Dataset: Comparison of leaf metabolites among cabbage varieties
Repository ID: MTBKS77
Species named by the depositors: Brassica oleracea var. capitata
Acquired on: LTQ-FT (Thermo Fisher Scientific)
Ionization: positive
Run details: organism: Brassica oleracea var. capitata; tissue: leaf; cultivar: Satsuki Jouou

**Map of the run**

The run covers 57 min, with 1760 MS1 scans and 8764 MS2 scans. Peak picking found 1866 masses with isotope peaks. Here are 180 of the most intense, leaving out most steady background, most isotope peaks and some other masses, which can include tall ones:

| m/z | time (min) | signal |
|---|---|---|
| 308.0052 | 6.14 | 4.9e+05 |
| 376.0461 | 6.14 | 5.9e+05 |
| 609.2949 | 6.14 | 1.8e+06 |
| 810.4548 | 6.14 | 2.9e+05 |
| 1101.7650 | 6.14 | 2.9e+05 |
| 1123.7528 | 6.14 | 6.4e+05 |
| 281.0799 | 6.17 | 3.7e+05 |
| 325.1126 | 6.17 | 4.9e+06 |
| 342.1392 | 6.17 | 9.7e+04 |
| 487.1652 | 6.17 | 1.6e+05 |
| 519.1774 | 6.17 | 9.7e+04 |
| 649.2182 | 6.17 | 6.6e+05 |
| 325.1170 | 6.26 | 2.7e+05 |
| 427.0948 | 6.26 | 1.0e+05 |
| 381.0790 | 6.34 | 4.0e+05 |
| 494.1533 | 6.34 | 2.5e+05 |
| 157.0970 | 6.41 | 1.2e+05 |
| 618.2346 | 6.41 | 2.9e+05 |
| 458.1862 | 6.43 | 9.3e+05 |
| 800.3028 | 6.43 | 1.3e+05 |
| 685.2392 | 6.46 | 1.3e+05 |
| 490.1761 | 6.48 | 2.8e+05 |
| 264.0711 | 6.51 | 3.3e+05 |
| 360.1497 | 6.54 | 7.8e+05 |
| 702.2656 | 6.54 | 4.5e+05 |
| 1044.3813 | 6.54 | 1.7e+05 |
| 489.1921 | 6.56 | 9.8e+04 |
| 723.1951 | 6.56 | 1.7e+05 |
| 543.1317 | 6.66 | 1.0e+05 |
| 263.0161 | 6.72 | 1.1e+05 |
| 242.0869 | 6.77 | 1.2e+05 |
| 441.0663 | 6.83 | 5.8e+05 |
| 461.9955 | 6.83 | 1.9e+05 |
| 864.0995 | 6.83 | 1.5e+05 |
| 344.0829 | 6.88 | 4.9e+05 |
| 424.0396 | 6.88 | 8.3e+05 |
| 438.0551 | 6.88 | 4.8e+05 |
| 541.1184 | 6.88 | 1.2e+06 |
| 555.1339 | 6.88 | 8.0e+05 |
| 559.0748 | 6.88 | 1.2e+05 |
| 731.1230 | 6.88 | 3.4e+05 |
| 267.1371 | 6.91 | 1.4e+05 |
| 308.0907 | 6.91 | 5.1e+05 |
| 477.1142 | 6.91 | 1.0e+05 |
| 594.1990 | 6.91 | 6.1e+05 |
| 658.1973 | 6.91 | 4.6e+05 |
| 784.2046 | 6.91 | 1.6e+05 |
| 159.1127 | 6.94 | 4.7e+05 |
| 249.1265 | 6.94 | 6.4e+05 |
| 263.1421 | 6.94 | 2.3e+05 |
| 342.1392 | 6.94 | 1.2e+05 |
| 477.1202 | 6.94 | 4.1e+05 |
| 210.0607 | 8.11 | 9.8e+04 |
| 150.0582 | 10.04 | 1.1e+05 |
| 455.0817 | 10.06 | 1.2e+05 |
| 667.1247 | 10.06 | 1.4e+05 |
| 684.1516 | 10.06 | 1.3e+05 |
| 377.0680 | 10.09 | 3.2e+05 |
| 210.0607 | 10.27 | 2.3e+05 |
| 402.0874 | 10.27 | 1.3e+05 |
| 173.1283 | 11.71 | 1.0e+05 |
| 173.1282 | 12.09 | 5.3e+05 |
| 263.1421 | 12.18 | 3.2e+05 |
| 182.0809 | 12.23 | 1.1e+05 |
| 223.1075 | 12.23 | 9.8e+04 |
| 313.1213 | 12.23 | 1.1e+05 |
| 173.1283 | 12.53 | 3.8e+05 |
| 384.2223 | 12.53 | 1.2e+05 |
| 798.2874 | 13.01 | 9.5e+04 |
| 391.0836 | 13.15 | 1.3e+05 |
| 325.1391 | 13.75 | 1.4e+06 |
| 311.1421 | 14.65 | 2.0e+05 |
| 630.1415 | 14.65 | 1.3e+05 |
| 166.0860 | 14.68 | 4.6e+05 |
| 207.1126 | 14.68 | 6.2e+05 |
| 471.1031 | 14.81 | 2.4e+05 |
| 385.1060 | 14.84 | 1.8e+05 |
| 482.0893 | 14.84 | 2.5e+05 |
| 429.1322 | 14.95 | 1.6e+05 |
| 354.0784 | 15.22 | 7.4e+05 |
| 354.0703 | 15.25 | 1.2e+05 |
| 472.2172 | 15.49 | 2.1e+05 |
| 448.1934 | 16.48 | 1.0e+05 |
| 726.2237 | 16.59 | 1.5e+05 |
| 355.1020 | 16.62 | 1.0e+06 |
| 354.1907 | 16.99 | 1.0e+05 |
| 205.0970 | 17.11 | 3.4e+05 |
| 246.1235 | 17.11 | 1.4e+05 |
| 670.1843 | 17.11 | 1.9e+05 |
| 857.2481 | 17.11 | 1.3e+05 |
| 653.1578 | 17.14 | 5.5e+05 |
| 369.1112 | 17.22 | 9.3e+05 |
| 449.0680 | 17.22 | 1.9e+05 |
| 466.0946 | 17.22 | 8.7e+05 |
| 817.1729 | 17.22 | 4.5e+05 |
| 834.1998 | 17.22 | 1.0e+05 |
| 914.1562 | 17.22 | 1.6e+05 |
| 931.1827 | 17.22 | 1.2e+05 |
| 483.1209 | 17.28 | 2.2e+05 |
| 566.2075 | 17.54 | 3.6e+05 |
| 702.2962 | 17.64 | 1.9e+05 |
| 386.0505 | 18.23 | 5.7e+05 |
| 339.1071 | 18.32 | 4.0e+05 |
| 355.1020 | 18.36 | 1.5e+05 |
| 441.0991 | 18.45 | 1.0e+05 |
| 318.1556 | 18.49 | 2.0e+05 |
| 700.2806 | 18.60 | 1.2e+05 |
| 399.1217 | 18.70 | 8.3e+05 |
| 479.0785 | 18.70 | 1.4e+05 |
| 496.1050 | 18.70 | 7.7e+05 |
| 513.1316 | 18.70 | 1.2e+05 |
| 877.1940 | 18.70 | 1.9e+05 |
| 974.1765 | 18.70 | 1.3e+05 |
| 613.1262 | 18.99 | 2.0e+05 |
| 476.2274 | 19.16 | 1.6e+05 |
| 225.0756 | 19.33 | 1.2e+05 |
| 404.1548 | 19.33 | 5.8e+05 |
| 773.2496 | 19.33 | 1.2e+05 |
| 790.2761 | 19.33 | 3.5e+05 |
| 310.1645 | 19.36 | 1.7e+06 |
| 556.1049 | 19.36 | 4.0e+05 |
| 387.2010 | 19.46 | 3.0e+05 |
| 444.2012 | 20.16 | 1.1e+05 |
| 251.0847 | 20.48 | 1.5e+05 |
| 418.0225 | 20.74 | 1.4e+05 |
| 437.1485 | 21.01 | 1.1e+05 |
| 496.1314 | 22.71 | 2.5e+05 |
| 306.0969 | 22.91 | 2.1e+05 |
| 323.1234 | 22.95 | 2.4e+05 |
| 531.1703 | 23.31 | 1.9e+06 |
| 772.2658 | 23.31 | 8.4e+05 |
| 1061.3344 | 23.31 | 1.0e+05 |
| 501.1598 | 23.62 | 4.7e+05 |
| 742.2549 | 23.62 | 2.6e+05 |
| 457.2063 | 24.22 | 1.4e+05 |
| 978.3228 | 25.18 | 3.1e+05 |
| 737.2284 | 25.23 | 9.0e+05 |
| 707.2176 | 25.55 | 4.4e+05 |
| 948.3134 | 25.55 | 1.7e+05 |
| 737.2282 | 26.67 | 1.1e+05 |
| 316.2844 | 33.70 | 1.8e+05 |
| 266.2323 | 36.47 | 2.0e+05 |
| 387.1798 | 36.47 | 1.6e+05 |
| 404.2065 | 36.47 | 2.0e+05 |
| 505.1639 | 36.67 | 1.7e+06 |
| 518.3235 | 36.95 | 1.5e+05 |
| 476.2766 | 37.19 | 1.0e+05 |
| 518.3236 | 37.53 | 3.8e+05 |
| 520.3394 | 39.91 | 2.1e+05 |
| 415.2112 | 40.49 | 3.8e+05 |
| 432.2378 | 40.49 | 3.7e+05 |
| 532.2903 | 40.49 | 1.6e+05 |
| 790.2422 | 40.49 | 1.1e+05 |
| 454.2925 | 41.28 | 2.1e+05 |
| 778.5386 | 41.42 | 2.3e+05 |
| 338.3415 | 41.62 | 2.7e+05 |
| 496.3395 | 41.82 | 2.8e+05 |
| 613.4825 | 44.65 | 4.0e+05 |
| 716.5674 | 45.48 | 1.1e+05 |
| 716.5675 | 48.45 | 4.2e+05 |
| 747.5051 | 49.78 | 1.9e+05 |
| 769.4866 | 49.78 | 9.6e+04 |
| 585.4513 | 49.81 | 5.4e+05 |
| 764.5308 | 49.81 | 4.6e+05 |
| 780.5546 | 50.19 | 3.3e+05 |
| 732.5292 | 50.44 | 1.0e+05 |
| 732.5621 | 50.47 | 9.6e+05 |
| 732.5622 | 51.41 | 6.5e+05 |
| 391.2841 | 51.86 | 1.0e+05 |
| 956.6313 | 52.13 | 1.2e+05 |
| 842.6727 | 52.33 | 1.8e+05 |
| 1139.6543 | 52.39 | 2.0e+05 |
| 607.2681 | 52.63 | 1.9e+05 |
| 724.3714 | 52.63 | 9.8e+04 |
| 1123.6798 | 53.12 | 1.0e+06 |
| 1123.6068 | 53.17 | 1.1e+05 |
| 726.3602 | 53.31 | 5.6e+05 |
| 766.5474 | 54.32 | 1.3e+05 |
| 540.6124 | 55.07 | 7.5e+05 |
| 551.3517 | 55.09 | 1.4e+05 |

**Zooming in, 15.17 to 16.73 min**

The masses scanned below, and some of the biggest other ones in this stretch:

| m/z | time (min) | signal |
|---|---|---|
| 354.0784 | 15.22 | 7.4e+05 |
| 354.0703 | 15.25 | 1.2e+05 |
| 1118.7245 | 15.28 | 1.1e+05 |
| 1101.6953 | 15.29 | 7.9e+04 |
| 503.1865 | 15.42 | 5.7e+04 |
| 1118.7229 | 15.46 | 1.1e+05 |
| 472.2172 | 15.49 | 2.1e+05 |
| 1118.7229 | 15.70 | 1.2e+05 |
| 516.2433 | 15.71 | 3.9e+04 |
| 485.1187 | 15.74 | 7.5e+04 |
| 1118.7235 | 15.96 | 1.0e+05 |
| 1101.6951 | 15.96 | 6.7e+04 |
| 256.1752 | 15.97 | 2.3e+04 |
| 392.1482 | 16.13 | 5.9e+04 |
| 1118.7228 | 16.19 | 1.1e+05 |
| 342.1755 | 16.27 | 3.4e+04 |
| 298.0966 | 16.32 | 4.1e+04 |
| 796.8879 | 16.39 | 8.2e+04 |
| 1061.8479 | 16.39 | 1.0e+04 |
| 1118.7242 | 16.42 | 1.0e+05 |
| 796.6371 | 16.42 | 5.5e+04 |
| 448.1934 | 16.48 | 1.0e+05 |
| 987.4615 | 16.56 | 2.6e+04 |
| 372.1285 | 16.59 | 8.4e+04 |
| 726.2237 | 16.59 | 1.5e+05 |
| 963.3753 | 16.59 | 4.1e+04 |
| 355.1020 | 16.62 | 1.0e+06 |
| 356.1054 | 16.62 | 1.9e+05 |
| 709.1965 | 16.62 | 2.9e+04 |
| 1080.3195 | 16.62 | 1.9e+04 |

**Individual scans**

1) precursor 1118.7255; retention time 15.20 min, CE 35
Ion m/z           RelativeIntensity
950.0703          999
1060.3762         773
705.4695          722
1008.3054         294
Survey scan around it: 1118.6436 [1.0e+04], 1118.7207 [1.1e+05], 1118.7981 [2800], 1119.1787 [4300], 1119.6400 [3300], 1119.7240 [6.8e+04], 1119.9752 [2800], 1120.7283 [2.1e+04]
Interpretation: Ion formula probably C60H96N9O11+. Another ion of the same compound would help confirm this. Much of the strong signal is not assigned to this ion.

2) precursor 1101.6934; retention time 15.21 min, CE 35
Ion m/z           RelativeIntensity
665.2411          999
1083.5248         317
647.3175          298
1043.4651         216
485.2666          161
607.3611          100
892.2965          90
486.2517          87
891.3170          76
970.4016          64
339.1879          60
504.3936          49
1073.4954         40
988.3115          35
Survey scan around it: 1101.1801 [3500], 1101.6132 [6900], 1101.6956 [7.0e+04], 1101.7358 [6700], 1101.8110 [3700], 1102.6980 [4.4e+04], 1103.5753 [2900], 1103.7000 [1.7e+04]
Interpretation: Tentatively Aureobasidin A, CCC(C)C1NC(=O)C2CCCN2C(=O)C(Cc2ccccc2)N(C)C(=O)C(Cc2ccccc2)NC(=O)C(C(C)C)N(C)C(=O)C(C(C)CC)OC(=O)C(C(C)(C)O)N(C)C(=O)C(CC(C)C)NC(=O)C(C(C)C)N(C)C1=O or a related isomer (C60H92N8O11, [M+H]+). This scan alone may not settle the call. Confidence 0.52.
Peak formulas, by exact mass:
  665.2411 C33H37N4O11+

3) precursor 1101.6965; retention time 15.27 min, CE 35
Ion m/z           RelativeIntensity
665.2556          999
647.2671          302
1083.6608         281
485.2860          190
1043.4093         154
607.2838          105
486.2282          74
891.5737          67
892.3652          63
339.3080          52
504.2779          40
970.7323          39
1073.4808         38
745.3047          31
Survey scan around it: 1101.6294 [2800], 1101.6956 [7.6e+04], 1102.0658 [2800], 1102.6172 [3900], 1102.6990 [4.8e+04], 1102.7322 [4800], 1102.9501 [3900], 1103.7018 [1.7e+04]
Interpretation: Ion formula probably C60H93N8O11+. Confidence 0.52.
Peak formulas, by exact mass:
  665.2556 C32H37N6O10+

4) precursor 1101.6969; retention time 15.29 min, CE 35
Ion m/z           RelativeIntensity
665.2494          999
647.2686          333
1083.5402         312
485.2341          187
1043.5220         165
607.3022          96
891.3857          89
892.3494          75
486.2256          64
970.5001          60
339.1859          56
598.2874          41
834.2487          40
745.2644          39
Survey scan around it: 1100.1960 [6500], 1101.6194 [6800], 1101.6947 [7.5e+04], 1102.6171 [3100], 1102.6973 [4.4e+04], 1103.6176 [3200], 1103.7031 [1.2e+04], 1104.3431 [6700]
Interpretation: Tentatively Aureobasidin A, CCC(C)C1NC(=O)C2CCCN2C(=O)C(Cc2ccccc2)N(C)C(=O)C(Cc2ccccc2)NC(=O)C(C(C)C)N(C)C(=O)C(C(C)CC)OC(=O)C(C(C)(C)O)N(C)C(=O)C(CC(C)C)NC(=O)C(C(C)C)N(C)C1=O or a related isomer (C60H92N8O11, [M+H]+). This scan alone may not settle the call. Confidence 0.52.
Peak formulas, by exact mass:
  665.2494 C33H37N4O11+

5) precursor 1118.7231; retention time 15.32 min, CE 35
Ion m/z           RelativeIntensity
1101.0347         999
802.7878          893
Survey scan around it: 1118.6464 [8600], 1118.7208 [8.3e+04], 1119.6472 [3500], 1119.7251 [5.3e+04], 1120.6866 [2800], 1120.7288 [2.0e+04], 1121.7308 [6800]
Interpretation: Ion formula probably C60H96N9O11+. Another ion of the same compound would help confirm this. Much of the strong signal is not assigned to this ion.

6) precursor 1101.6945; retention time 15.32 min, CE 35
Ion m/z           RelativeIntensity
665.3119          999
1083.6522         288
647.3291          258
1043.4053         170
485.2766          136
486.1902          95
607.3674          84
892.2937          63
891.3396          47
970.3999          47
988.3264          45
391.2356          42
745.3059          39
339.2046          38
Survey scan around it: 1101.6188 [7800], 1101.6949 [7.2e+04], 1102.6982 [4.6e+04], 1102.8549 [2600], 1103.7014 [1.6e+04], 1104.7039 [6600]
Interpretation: Tentatively Aureobasidin A, CCC(C)C1NC(=O)C2CCCN2C(=O)C(Cc2ccccc2)N(C)C(=O)C(Cc2ccccc2)NC(=O)C(C(C)C)N(C)C(=O)C(C(C)CC)OC(=O)C(C(C)(C)O)N(C)C(=O)C(CC(C)C)NC(=O)C(C(C)C)N(C)C1=O or a related isomer (C60H92N8O11, [M+H]+). Confidence 0.53. Class: Peptidomimetics. This scan alone may not settle the call.

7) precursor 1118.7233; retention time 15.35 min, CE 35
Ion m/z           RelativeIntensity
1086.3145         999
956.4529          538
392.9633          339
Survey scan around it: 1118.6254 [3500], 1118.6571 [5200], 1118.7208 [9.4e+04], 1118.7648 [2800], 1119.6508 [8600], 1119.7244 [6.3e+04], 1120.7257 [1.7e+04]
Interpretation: Ion formula probably C60H96N9O11+. Another ion of the same compound would help confirm this. Much of the strong signal is not assigned to this ion.

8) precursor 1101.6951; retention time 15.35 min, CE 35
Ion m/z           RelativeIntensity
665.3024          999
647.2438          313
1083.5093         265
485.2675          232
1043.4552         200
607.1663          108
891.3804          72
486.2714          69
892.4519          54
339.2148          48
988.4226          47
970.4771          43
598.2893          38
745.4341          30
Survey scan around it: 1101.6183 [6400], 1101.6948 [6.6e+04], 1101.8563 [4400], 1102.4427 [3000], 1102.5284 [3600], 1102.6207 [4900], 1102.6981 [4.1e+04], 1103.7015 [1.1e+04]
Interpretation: Tentatively Aureobasidin A, CCC(C)C1NC(=O)C2CCCN2C(=O)C(Cc2ccccc2)N(C)C(=O)C(Cc2ccccc2)NC(=O)C(C(C)C)N(C)C(=O)C(C(C)CC)OC(=O)C(C(C)(C)O)N(C)C(=O)C(CC(C)C)NC(=O)C(C(C)C)N(C)C1=O or a related isomer (C60H92N8O11, [M+H]+). Confidence 0.53. Class: Peptidomimetics. This scan alone may not settle the call.
Peak formulas, by exact mass:
  607.1663 C29H27N4O11+

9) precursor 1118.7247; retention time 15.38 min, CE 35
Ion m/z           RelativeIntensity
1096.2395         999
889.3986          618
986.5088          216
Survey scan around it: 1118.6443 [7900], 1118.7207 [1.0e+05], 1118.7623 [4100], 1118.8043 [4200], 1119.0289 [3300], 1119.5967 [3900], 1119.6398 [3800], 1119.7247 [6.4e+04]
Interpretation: Ion formula probably C60H96N9O11+. Another ion of the same compound would help confirm this. Much of the strong signal is not assigned to this ion.

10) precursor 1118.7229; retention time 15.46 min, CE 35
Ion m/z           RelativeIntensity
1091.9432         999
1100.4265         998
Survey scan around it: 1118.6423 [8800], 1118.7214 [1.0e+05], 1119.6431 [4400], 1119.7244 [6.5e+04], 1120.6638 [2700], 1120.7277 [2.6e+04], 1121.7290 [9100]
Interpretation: Ion formula probably C60H96N9O11+. Another ion of the same compound would help confirm this. Much of the strong signal is not assigned to this ion.

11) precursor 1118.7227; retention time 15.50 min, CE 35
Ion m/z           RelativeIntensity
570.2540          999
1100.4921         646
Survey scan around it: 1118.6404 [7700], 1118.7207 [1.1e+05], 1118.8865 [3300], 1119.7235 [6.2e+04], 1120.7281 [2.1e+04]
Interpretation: Ion formula probably C60H96N9O11+. Another ion of the same compound would help confirm this. Much of the strong signal is not assigned to this ion.

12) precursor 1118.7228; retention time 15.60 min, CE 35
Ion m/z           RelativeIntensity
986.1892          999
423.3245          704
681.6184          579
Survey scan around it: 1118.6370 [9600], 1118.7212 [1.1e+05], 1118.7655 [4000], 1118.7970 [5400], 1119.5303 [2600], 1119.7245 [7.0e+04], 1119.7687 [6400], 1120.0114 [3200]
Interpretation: Ion formula probably C60H96N9O11+. Another ion of the same compound would help confirm this. Confidence 0.74.

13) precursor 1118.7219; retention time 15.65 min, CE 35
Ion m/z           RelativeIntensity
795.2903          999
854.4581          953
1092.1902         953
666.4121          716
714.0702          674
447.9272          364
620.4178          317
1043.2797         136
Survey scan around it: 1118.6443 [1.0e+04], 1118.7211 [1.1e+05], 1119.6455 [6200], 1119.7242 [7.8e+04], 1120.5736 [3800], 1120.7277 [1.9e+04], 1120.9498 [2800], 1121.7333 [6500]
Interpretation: Ion formula probably C60H96N9O11+. Another ion of the same compound would help confirm this. Much of the strong signal is not assigned to this ion.

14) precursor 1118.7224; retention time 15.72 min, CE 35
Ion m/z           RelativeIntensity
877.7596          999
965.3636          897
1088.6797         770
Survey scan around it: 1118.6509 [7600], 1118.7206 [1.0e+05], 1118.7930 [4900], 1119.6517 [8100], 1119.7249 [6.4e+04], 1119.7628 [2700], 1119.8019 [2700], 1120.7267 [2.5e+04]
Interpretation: Ion formula probably C60H96N9O11+. Another ion of the same compound would help confirm this. Confidence 0.71.
Peak formulas, by exact mass:
  877.7596 C56H93N8+
  1088.6797 C58H90N9O11+ loss of C2H6

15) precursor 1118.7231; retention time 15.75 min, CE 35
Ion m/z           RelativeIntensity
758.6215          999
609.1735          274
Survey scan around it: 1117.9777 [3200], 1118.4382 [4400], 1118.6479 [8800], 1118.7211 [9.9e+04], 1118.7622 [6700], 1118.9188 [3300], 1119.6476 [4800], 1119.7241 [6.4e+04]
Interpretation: Ion formula probably C60H96N9O11+. Another ion of the same compound would help confirm this. Confidence 0.70.

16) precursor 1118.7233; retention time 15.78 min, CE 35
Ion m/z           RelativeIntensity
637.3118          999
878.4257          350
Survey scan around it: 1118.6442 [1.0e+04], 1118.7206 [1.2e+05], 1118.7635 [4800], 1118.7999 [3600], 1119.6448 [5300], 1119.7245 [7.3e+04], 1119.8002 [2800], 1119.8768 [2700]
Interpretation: Ion formula probably C60H96N9O11+. Another ion of the same compound would help confirm this. Confidence 0.68.

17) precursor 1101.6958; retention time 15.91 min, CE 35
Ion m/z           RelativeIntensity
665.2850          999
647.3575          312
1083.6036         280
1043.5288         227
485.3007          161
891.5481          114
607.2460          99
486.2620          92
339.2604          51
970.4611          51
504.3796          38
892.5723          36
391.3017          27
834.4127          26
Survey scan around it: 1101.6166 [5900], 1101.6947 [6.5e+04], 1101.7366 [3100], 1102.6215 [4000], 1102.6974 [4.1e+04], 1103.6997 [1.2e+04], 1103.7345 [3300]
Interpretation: Likely Aureobasidin A, CCC(C)C1NC(=O)C2CCCN2C(=O)C(Cc2ccccc2)N(C)C(=O)C(Cc2ccccc2)NC(=O)C(C(C)C)N(C)C(=O)C(C(C)CC)OC(=O)C(C(C)(C)O)N(C)C(=O)C(CC(C)C)NC(=O)C(C(C)C)N(C)C1=O or a close isomer (C60H92N8O11, [M+H]+). Confidence 0.87.
Possible structures for C60H92N8O11 [M+H]+ (probability):
  Aureobasidin A, CCC(C)C1NC(=O)C2CCCN2C(=O)C(Cc2ccccc2)N(C)C(=O)C(Cc2ccccc2)NC(=O)C(C(C)C)N(C)C(=O)C(C(C)CC)OC(=O)C(C(C)(C)O)N(C)C(=O)C(CC(C)C)NC(=O)C(C(C)C)N(C)C1=O 32%
  CCC(C)C1OC(=O)C(C(C)(C)O)N(C)C(=O)C(CC(C)C)NC(=O)C(C(C)C)N(C)C(=O)C(CC(C)C)NC(=O)C2CCCN2C(=O)C(Cc2ccccc2)N(C)C(=O)C(Cc2ccccc2)NC(=O)C(C(C)C)N(C)C1=O 7%
  other 61%

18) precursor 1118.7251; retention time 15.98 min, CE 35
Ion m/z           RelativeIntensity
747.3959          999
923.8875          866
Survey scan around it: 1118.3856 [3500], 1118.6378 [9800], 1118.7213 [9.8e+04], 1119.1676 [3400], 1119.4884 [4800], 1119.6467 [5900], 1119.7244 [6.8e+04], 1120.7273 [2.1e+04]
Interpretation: Ion formula probably C60H96N9O11+. Another ion of the same compound would help confirm this. Confidence 0.84.

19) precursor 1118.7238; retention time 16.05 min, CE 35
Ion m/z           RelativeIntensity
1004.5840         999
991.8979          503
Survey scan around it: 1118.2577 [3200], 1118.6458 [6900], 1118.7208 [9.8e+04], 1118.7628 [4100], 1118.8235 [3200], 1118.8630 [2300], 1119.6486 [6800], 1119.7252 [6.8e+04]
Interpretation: Ion formula probably C60H96N9O11+. Another ion of the same compound would help confirm this. Confidence 0.68.
Peak formulas, by exact mass:
  1004.5840 C52H78N9O11+

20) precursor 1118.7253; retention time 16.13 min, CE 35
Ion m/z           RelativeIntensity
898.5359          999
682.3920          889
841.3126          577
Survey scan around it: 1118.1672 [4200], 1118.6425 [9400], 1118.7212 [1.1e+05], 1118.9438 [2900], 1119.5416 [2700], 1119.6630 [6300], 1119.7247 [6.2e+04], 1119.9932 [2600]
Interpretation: Tentatively Aureobasidin A, CCC(C)C1NC(=O)C2CCCN2C(=O)C(Cc2ccccc2)N(C)C(=O)C(Cc2ccccc2)NC(=O)C(C(C)C)N(C)C(=O)C(C(C)CC)OC(=O)C(C(C)(C)O)N(C)C(=O)C(CC(C)C)NC(=O)C(C(C)C)N(C)C1=O or a related isomer (C60H92N8O11, [M+NH4]+). Another ion of the same compound would help confirm this. Confidence 0.51.

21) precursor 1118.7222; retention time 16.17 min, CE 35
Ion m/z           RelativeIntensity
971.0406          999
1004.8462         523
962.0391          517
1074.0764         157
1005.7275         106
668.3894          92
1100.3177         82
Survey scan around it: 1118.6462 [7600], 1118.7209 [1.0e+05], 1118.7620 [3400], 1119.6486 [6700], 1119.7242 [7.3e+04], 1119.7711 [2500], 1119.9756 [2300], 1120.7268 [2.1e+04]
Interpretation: Ion formula probably C60H96N9O11+. Another ion of the same compound would help confirm this. Much of the strong signal is not assigned to this ion.

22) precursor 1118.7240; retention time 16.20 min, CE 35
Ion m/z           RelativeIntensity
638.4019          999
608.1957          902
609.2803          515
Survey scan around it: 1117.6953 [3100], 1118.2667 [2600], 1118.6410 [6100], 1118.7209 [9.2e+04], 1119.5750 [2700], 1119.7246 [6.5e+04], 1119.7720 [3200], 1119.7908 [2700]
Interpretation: Ion formula probably C60H96N9O11+. Another ion of the same compound would help confirm this. Much of the strong signal is not assigned to this ion.

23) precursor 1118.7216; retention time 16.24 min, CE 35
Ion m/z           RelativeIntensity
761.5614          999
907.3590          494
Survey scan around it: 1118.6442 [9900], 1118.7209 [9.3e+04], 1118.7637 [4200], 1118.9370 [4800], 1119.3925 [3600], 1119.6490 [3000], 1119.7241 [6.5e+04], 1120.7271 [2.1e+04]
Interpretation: Ion formula probably C60H96N9O11+. Another ion of the same compound would help confirm this. Confidence 0.83.

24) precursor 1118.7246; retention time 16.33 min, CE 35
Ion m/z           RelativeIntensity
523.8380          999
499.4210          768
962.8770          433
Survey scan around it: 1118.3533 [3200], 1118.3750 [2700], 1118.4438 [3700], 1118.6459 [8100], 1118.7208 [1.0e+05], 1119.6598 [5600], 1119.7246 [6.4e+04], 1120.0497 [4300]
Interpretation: Ion formula probably C60H96N9O11+. Another ion of the same compound would help confirm this. Much of the strong signal is not assigned to this ion.

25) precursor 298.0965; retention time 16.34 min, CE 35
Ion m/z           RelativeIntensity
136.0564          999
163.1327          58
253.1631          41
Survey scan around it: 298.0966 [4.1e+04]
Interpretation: Tentatively 5'-methylthioadenosine, CSCC1OC(n2cnc3c(N)ncnc32)C(O)C1O or a related isomer (C11H15N5O3S, [M+H]+). Confidence 0.65.
Possible structures for C11H15N5O3S [M+H]+ (probability):
  5'-methylthioadenosine, CSCC1OC(n2cnc3c(N)ncnc32)C(O)C1O 19%
  other 81%

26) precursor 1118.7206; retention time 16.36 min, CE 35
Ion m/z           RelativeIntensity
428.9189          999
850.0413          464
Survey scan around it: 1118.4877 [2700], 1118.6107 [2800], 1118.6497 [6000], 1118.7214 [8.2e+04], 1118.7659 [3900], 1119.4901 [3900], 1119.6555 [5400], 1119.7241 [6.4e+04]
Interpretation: Ion formula probably C60H96N9O11+. Another ion of the same compound would help confirm this. Much of the strong signal is not assigned to this ion.

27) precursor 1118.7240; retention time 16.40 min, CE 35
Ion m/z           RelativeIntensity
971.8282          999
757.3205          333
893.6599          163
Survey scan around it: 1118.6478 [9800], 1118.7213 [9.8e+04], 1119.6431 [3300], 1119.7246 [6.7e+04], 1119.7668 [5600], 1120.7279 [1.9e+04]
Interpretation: Ion formula probably C60H96N9O11+. Another ion of the same compound would help confirm this. Much of the strong signal is not assigned to this ion.

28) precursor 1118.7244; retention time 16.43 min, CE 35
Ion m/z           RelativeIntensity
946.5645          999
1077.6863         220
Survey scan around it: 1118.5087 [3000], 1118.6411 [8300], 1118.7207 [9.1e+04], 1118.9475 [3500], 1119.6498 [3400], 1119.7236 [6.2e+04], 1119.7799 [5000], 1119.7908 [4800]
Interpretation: Ion formula probably C60H96N9O11+. Another ion of the same compound would help confirm this. Confidence 0.74.
Peak formulas, by exact mass:
  946.5645 C51H76N7O10+

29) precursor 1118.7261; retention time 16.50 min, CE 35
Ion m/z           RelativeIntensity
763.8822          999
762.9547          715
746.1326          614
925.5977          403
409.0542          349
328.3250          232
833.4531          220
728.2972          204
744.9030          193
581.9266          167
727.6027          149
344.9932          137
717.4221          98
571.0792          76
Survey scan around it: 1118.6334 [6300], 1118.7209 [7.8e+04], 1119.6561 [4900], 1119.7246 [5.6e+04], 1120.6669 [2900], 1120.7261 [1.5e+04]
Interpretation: Ion formula probably C60H96N9O11+. Another ion of the same compound would help confirm this. Much of the strong signal is not assigned to this ion.

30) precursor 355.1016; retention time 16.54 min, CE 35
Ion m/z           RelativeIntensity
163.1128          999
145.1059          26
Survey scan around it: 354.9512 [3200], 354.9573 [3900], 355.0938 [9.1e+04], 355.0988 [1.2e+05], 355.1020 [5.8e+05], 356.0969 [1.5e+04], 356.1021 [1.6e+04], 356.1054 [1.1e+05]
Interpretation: Likely Chlorogenic Acid, O=C(C=Cc1ccc(O)c(O)c1)OC1CC(O)(C(=O)O)CC(O)C1O or a close isomer (C16H18O9, [M+H]+). This scan alone may not settle the call. Confidence 0.81.
Peak formulas, by exact mass:
  163.1128 C11H15O+
Possible structures for C16H18O9 [M+H]+ (probability):
  Chlorogenic Acid, O=C(C=Cc1ccc(O)c(O)c1)OC1CC(O)(C(=O)O)CC(O)C1O 43%
  Cryptochlorogenic acid, O=C(C=Cc1ccc(O)c(O)c1)OC1C(O)CC(O)(C(=O)O)CC1O 10%
  1-Caffeoylquinic acid, O=C(C=Cc1ccc(O)c(O)c1)OC1(C(=O)O)CC(O)C(O)C(O)C1 8%
  O=C(C=Cc1ccc(O)c(O)c1)OC1CC(O)C(C(=O)O)C(O)C1O 3%
  O=C(C=Cc1ccc(O)c(O)c1)OC(=O)C1(O)CC(O)C(O)C(O)C1 3%
  other 33%

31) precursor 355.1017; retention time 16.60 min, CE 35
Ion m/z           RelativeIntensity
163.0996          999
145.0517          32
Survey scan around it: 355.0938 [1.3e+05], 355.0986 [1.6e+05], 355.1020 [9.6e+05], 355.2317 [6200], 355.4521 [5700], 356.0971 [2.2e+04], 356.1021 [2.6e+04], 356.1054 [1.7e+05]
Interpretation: Composition C16H19O9+; not identified further. This scan alone may not settle the call. Much of the strong signal is not assigned to this ion.

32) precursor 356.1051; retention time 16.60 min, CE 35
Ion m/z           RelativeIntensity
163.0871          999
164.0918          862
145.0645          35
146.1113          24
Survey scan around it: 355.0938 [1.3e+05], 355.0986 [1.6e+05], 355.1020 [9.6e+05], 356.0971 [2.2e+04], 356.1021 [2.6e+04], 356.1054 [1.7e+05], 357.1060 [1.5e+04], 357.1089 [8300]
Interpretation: Composition C16H19O9+; not identified further. The selected precursor is its M+1 isotope peak.

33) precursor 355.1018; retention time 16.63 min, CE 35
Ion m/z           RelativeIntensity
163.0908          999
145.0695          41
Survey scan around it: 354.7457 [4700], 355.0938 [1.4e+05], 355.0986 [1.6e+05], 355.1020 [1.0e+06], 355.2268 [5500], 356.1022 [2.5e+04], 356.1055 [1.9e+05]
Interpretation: Composition C16H19O9+; not identified further. This scan alone may not settle the call. Much of the strong signal is not assigned to this ion.

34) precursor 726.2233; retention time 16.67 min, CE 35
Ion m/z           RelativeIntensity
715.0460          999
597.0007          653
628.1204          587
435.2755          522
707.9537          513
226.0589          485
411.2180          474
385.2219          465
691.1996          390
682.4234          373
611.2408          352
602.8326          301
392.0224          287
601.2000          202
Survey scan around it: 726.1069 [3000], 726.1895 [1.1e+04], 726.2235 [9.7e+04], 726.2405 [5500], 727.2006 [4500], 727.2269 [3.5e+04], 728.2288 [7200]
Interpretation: Composition C32H40NO18+; not identified further. Another ion of the same compound would help confirm this. Much of the strong signal is not assigned to this ion.

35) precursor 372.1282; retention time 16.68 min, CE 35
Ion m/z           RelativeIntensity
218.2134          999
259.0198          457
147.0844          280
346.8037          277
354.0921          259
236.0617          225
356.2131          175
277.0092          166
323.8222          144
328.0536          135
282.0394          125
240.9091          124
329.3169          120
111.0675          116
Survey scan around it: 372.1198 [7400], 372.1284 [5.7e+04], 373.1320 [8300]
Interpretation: Composition C16H22NO9+; not identified further. Another ion of the same compound would help confirm this. Much of the strong signal is not assigned to this ion.

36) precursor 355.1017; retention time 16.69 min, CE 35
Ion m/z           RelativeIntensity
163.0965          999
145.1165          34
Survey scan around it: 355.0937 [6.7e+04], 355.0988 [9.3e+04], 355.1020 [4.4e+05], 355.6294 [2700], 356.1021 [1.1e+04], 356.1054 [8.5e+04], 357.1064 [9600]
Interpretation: Composition C16H19O9+; not identified further. This scan alone may not settle the call.

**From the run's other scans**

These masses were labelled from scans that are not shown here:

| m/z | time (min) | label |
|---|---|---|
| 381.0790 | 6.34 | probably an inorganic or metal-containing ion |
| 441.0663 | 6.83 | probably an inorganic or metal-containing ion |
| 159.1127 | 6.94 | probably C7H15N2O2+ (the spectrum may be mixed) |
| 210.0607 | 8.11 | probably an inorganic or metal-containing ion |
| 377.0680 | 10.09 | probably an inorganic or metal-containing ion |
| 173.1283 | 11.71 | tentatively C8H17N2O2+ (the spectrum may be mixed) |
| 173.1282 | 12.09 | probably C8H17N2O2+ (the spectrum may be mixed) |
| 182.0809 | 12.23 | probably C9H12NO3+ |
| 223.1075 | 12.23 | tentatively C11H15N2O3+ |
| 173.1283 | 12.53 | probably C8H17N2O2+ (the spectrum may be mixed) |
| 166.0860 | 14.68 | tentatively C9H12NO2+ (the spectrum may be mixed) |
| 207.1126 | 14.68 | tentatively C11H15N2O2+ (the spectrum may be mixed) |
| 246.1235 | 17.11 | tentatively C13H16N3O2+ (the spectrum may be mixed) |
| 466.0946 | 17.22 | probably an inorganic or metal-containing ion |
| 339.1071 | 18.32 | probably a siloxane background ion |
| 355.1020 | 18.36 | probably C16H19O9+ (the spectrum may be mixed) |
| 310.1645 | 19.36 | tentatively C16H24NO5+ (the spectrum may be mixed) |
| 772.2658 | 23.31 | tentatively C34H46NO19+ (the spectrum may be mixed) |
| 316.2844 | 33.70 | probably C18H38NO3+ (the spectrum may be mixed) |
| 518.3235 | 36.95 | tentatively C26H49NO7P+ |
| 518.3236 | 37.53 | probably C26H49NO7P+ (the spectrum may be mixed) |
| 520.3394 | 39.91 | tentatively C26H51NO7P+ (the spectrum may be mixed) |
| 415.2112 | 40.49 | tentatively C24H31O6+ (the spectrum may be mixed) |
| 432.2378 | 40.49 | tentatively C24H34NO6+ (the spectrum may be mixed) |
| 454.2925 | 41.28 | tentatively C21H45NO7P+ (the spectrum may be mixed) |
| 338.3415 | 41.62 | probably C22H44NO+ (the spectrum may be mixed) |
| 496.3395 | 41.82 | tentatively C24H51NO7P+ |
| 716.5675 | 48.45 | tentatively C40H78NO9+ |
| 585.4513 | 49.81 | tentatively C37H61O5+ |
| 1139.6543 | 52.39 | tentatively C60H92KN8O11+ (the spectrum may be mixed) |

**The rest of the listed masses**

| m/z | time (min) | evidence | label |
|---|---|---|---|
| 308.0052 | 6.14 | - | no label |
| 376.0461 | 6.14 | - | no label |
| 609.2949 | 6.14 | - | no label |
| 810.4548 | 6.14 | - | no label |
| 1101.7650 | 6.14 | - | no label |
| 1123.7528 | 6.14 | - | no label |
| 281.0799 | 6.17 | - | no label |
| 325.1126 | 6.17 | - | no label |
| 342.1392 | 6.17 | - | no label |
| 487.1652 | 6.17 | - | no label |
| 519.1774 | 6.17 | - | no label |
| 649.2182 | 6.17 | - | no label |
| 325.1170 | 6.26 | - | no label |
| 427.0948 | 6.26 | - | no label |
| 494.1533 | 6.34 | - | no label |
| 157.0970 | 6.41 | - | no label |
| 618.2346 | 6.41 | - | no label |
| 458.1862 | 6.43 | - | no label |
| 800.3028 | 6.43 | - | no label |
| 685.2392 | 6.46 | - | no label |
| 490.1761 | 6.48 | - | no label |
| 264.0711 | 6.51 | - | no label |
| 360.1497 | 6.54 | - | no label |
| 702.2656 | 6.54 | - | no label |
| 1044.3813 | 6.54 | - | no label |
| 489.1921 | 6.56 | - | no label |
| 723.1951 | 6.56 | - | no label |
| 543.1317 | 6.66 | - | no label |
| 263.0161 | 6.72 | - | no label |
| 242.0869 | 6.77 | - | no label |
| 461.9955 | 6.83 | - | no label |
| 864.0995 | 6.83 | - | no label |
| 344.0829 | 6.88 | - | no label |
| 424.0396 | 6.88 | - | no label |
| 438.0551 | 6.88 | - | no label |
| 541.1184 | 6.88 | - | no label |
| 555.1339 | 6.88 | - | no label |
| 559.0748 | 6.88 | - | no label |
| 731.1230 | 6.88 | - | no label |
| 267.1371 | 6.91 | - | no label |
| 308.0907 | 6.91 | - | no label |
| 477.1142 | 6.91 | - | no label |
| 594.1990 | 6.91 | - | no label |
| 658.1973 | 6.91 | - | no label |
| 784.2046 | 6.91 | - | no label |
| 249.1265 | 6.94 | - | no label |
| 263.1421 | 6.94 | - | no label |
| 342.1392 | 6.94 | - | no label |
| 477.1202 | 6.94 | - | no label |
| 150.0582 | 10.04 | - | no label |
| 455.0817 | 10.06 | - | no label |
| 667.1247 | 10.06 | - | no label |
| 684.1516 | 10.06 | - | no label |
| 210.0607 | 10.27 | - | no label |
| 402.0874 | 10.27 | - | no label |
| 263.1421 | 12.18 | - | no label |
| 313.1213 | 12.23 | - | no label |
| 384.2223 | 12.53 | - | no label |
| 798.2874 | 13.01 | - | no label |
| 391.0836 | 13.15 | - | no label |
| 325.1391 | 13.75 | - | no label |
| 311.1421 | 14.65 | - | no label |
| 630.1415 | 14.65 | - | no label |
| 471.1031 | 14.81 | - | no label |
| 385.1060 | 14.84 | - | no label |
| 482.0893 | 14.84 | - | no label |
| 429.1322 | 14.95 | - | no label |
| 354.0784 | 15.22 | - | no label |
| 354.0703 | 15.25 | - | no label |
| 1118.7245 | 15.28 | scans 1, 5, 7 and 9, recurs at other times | tentatively C60H96N9O11+ (the spectrum may be mixed) (perhaps background, or a peak's tail) |
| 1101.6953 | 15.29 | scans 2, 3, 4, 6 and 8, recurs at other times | tentatively Aureobasidin A or an isomer, C60H92N8O11 [M+H]+ (perhaps background, or a peak's tail) |
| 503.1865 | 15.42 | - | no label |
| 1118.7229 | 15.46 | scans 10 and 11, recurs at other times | tentatively C60H96N9O11+ (the spectrum may be mixed) (perhaps background, or a peak's tail) |
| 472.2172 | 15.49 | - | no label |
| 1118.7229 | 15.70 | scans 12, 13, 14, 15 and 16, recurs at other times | tentatively C60H96N9O11+ (perhaps background, or a peak's tail) |
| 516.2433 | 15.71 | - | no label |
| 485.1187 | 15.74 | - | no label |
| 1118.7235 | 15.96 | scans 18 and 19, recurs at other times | tentatively C60H96N9O11+ (perhaps background, or a peak's tail) |
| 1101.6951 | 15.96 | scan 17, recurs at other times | likely Aureobasidin A or an isomer, C60H92N8O11 [M+H]+ (perhaps background, or a peak's tail) |
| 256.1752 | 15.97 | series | likely an ethoxylated polymer, in a series with steps of C2H4O |
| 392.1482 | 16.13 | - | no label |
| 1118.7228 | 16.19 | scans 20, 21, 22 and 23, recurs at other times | tentatively Aureobasidin A or an isomer, C60H92N8O11 [M+NH4]+ (perhaps background, or a peak's tail) |
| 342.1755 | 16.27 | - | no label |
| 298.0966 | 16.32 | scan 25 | tentatively 5'-methylthioadenosine or an isomer, C11H15N5O3S [M+H]+ |
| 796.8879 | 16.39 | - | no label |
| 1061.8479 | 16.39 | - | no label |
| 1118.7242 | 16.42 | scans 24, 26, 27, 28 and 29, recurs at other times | tentatively C60H96N9O11+ (the spectrum may be mixed) (perhaps background, or a peak's tail) |
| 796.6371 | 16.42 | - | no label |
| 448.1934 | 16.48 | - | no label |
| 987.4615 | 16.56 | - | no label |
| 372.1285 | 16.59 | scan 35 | probably C16H22NO9+ (the spectrum may be mixed) |
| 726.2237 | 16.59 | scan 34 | probably C32H40NO18+ (the spectrum may be mixed) |
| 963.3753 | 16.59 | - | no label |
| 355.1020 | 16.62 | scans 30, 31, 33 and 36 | likely Chlorogenic Acid or an isomer, C16H18O9 [M+H]+ |
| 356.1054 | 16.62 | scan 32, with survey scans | probably an isotope peak of 355.1020 |
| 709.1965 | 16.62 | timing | probably [2M+H]+ of the molecule that gives 355.1020 (likely Chlorogenic Acid or an isomer) |
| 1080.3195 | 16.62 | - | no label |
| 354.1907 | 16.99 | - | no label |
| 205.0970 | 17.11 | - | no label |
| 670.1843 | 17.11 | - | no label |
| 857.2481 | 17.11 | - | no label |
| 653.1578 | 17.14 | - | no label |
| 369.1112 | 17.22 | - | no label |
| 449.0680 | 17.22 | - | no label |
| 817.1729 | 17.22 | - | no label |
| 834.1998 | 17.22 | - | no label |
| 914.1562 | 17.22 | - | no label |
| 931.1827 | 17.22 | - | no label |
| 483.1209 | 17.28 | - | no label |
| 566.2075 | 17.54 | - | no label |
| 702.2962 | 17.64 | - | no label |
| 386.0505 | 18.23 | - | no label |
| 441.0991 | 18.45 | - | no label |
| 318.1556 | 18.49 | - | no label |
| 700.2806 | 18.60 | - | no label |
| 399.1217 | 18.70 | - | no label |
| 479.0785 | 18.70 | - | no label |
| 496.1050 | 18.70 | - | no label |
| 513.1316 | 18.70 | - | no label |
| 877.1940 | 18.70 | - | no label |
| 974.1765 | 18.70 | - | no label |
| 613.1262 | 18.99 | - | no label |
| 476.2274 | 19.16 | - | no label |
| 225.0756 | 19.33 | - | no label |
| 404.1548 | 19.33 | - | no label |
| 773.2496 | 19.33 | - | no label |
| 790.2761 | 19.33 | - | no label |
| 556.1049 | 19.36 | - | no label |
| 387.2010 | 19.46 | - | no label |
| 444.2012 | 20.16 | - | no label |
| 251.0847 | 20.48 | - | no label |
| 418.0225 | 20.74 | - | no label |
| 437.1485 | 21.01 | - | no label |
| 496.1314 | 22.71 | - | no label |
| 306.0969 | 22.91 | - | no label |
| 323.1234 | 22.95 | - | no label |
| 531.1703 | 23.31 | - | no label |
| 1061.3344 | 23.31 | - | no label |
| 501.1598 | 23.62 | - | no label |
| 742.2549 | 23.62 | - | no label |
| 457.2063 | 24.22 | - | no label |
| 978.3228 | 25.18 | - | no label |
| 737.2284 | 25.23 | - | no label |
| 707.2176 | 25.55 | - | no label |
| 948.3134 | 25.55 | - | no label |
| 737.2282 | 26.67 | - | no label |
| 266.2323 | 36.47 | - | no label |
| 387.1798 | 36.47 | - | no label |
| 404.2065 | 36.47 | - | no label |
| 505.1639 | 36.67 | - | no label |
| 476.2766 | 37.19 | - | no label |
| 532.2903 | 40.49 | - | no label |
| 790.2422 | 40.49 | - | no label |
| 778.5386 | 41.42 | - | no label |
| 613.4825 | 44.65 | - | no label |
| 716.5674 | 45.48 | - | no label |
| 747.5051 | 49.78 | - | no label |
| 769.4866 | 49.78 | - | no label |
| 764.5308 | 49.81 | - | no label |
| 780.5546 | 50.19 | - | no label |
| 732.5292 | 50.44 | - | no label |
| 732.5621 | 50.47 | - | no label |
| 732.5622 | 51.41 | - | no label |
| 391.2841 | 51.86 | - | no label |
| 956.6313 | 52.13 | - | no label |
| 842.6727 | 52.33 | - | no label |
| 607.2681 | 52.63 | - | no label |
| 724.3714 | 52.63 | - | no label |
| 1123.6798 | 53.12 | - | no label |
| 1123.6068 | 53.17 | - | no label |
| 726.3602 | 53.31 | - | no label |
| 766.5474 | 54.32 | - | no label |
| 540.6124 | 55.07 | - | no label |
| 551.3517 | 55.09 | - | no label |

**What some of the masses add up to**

- At 16.62 min, 2 masses probably come from one molecule, likely Chlorogenic Acid or an isomer (C16H18O9): 355.1020 [M+H]+ and 709.1965 [2M+H]+.